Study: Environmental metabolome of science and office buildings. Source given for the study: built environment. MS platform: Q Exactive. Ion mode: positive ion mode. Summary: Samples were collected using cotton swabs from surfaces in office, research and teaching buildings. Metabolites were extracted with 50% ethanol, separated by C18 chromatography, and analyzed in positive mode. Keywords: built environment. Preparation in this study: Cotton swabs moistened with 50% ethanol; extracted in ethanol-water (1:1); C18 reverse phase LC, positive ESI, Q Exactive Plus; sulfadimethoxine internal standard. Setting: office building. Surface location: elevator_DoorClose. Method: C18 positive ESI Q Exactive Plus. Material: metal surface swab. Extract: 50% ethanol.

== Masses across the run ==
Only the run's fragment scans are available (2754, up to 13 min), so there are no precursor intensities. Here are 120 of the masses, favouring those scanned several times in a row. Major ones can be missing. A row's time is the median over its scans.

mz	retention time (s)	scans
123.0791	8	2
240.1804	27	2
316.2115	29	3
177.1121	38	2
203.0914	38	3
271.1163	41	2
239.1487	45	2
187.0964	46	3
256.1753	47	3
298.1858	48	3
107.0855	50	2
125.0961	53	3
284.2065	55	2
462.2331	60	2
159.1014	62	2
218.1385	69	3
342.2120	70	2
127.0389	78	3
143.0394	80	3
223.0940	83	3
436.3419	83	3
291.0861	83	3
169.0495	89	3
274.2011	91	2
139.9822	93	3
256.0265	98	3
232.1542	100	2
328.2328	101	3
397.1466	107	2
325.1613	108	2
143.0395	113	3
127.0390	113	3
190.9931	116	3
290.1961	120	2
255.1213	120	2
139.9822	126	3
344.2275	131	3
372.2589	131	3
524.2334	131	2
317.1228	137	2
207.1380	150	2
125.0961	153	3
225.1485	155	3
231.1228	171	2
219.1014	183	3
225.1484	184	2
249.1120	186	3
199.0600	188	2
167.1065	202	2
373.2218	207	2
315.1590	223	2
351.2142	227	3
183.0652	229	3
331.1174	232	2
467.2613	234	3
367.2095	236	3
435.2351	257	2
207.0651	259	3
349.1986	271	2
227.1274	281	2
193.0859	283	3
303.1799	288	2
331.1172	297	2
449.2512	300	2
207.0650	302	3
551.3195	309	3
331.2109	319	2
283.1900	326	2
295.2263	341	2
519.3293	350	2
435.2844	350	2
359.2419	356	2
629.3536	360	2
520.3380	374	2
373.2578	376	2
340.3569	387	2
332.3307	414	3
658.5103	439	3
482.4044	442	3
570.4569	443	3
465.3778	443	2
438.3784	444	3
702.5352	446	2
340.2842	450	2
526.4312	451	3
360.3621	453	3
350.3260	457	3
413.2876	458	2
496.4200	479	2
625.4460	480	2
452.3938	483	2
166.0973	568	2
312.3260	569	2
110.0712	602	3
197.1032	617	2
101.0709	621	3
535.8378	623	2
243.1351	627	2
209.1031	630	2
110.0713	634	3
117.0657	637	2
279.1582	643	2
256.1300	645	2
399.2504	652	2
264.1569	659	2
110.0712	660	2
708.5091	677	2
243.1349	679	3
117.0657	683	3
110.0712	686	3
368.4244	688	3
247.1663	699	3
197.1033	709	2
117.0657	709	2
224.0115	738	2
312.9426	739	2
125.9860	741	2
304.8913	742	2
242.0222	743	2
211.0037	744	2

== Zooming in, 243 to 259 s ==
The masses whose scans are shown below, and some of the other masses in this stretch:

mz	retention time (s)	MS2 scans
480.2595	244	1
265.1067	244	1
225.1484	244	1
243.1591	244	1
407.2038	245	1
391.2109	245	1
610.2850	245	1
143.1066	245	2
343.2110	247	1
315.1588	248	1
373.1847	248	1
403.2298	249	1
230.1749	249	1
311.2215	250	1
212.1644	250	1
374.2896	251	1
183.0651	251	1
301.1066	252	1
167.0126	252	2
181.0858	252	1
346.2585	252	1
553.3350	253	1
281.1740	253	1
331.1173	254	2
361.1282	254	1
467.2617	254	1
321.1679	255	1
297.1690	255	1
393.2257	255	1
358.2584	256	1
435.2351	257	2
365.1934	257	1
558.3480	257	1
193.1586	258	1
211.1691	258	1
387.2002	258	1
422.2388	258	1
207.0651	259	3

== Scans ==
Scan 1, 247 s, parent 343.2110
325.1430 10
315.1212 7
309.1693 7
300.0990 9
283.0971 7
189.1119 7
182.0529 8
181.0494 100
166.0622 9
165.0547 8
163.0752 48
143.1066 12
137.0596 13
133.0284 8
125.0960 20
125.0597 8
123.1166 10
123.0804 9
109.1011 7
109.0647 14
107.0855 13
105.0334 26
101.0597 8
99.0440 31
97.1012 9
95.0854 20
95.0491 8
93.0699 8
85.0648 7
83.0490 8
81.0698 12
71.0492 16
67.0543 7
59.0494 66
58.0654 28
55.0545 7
Reads as metal adduct ion.

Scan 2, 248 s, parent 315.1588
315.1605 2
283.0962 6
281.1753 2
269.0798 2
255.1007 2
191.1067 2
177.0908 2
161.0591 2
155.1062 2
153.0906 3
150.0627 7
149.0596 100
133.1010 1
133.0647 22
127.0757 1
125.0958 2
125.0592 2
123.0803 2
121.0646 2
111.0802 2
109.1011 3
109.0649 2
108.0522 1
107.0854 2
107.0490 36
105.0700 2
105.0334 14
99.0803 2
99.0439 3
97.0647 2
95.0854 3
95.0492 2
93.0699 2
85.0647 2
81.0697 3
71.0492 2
Fragments: 149.0596 C9H9O2+, 107.0490 C7H7O+. Likely Platyphyllonol, O=C(CCc1ccc(O)cc1)CC(O)CCc1ccc(O)cc1 or a close isomer (C19H22O4, [M+H]+). Class: Diarylheptanoids.
Structure candidates for C19H22O4 [M+H]+, most likely first:
Platyphyllonol, O=C(CCc1ccc(O)cc1)CC(O)CCc1ccc(O)cc1: 0.17
not listed: 0.83

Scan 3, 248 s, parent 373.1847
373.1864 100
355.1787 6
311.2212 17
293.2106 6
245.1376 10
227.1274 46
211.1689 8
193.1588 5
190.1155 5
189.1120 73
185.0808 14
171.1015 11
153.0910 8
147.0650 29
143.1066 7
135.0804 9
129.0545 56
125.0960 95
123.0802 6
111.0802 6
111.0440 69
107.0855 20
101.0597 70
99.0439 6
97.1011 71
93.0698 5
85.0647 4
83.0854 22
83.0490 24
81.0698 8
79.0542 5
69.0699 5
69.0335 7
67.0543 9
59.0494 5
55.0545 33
Mass differences fit C6H10O4 to 227.1274. Best ion formula, uncertain: C18H29O8+. A better scan would help confirm this.

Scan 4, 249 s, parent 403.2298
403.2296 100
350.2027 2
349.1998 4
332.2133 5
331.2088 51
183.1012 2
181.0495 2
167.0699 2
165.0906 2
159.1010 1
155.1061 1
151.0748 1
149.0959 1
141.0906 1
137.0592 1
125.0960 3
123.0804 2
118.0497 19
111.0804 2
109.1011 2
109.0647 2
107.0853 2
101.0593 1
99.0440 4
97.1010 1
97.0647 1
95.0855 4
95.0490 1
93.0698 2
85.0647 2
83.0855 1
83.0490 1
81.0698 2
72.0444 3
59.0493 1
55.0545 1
Assigned product ions: 331.2088 C15H32NaO6+, 125.0960 C8H13O+, 123.0804 C8H11O+, 107.0853 C8H11+, 99.0440 C5H7O2+, 95.0855 C7H11+. Ion C18H36NaO8+, likely [M+Na]+ of C18H36O8; structure open.

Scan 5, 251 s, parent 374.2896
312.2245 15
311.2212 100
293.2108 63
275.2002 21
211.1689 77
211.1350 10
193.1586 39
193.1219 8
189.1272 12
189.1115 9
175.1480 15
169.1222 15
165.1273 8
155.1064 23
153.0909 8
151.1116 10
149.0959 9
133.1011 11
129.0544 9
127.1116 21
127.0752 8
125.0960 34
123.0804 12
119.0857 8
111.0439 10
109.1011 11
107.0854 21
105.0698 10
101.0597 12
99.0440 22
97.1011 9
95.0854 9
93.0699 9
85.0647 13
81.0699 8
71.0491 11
The ion is C20H40NO5+. A better scan would help confirm this.

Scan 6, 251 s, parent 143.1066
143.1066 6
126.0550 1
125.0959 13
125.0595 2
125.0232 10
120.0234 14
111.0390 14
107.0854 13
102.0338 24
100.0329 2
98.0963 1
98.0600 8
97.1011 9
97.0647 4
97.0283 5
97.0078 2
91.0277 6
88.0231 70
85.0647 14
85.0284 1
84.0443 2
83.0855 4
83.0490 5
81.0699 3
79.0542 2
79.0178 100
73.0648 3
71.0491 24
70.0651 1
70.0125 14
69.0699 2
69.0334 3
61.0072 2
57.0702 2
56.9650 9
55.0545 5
Mass differences fit H2O to 125.0959, 2 H2O to 107.0854. Fragments: 107.0854 C8H11+, 85.0647 C5H9O+, 71.0491 C4H7O+. Ion C8H15O2+, likely [M+H]+ of C8H14O2; structure open. Much of the strong signal is not assigned to this ion.

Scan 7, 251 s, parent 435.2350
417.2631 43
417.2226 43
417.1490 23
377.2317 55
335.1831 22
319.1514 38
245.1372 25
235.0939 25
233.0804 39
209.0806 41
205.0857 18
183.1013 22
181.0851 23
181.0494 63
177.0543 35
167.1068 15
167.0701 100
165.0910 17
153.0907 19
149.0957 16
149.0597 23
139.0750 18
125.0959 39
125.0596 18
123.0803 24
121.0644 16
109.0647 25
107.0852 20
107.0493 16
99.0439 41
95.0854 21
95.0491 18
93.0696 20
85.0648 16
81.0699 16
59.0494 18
Tentative formulas, best first: C22H36NaO7+ 0.62. Top candidate: [M+Na]+ of C22H36O7. Assuming C22H36NaO7+: fragments: 377.2317 C22H33O5+, 209.0806 C11H13O4+, 181.0494 C9H9O4+, 167.0701 C9H11O3+, 125.0959 C8H13O+, 99.0439 C5H7O2+.

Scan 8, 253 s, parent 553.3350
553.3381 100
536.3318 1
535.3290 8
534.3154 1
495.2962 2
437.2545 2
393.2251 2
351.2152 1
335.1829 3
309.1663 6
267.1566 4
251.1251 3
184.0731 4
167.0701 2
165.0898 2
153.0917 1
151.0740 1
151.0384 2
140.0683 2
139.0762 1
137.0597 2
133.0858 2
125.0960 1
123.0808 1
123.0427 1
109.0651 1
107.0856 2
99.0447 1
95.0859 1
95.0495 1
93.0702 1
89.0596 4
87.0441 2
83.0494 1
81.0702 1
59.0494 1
Low-mass fragments fit 151.0384 C8H7O3+, 137.0597 C8H9O2+, 133.0858 C6H13O3+, 89.0596 C4H9O2+, 87.0441 C4H7O2+.

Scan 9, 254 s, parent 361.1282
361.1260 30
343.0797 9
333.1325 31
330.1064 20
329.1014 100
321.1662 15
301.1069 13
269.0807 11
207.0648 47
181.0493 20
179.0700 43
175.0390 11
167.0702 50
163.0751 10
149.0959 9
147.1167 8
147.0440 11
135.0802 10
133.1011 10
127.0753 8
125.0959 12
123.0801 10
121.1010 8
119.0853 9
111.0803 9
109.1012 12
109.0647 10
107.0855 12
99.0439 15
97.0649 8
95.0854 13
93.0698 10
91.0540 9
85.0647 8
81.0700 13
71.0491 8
Mass differences fit CO to 333.1325, CH4O to 329.1014, C2H4O2 to 301.1069. Fragment formulas: 329.1014 C18H17O6+, 207.0648 C11H11O4+, 179.0700 C10H11O3+, 167.0702 C9H11O3+. Ion C19H21O7+, likely [M+H]+ of C19H20O7; structure open.

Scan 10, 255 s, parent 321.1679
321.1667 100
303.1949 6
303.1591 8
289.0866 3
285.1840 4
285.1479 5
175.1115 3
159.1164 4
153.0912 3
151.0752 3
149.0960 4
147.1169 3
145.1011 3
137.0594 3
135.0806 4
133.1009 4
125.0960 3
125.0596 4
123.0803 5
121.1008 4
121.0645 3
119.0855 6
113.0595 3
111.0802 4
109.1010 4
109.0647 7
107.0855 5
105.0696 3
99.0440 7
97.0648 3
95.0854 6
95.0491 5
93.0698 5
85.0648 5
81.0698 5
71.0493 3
Mass differences fit 2 H2O to 285.1479, C6H10O5 to 159.1164. Best ion formula, uncertain: C16H26NaO5+. Another ion of the same compound would help confirm this.

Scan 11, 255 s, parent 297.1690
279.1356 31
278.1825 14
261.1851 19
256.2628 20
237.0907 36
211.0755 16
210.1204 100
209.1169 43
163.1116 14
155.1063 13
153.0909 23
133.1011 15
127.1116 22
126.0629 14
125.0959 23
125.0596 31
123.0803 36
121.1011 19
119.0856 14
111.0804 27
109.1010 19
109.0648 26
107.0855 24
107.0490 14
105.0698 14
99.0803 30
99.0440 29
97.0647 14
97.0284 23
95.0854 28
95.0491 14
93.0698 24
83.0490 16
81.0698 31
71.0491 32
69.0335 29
Best ion formula, uncertain: C16H25O5+. A better scan would help confirm this.

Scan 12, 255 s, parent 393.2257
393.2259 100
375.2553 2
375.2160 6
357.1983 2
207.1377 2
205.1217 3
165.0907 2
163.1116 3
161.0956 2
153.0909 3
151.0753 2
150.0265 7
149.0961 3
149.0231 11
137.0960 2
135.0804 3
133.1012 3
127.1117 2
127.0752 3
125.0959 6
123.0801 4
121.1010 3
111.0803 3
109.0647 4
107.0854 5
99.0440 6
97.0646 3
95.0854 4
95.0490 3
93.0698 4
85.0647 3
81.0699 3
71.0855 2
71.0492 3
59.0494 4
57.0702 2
Mass differences fit H2O to 375.2160. Best ion formula, uncertain: C22H33O6+. A better scan would help confirm this.

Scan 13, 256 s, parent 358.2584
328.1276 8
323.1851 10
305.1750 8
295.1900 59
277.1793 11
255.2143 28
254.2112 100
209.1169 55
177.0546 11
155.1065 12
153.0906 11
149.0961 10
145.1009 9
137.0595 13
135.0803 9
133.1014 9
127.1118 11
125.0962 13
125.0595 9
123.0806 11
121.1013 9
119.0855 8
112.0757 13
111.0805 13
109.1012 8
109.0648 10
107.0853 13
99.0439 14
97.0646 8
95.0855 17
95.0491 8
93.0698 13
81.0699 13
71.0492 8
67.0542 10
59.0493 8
Fragments: 295.1900 C17H27O4+, 254.2112 C15H28NO2+, 99.0439 C5H7O2+, 95.0855 C7H11+. Best ion formula, uncertain: C19H36NO5+.

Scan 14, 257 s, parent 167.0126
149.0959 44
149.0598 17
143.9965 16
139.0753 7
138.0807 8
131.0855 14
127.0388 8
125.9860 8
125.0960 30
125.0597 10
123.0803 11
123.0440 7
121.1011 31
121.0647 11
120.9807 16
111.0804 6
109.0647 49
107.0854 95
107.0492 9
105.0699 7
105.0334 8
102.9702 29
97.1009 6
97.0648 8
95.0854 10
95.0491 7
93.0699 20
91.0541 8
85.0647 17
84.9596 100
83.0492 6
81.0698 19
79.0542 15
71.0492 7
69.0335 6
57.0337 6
Reads as inorganic or metal-containing ion. A better scan would help confirm this.

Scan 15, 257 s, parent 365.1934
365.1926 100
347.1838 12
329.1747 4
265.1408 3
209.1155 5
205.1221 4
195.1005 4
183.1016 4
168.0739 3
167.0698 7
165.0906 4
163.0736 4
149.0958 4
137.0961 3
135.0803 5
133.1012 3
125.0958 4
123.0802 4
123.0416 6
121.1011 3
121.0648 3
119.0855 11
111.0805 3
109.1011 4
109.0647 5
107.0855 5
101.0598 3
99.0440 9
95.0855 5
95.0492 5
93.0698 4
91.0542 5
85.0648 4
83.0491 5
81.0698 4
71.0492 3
Mass differences fit H2O to 347.1838. Assigned product ions: 347.1838 C18H28NaO5+, 167.0698 C9H11O3+, 123.0416 C5H8NaO2+, 119.0855 C9H11+, 109.0647 C7H9O+, 99.0440 C5H7O2+. Ion C18H30NaO6+, likely [M+Na]+ of C18H30O6; structure open.

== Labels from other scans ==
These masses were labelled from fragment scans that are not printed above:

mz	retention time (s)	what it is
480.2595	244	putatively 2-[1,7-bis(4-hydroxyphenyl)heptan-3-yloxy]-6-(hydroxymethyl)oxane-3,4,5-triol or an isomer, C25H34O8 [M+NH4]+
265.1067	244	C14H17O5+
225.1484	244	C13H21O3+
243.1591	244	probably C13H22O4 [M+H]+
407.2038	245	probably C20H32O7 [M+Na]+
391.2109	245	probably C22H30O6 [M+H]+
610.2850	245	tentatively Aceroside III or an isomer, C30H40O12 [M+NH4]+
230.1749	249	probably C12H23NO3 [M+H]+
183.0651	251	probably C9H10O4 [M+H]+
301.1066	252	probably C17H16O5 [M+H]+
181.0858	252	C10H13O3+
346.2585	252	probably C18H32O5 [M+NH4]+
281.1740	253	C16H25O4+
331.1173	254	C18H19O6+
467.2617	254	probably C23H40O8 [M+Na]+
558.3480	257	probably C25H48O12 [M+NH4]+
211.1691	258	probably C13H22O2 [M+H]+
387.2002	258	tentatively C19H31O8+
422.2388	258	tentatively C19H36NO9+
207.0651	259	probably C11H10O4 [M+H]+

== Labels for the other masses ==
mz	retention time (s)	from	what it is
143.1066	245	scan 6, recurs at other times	probably C8H14O2 [M+H]+ (the spectrum may be mixed) (perhaps background, or a peak's tail)
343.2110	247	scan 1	probably a metal adduct ion
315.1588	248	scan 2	likely Platyphyllonol or an isomer, C19H22O4 [M+H]+
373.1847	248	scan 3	tentatively C18H29O8+
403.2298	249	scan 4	probably C18H36O8 [M+Na]+
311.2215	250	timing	probably [M+H-H2O]+ of the molecule that gives 346.2585 (C18H32O5)
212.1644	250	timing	probably [M+H-H2O]+ of the molecule that gives 230.1749 (C12H23NO3)
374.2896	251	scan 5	probably C20H40NO5+
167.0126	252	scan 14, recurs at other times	probably an inorganic or metal-containing ion (perhaps background, or a peak's tail)
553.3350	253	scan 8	not assigned
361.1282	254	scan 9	probably C19H20O7 [M+H]+
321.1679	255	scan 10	tentatively C16H26NaO5+
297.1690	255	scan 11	tentatively C16H25O5+
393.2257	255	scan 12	tentatively C22H33O6+
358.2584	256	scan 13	tentatively C19H36NO5+
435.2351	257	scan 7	not assigned
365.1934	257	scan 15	probably C18H30O6 [M+Na]+
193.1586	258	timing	probably [M+H-H2O]+ of the molecule that gives 211.1691 (C13H22O2)

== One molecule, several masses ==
- At 249 s, 2 masses probably come from one molecule, C12H23NO3: 230.1749 [M+H]+ and 212.1644 [M+H-H2O]+.
- At 252 s, 2 masses probably come from one molecule, C18H32O5: 346.2585 [M+NH4]+ and 311.2215 [M+H-H2O]+.
- At 258 s, 2 masses probably come from one molecule, C13H22O2: 211.1691 [M+H]+ and 193.1586 [M+H-H2O]+.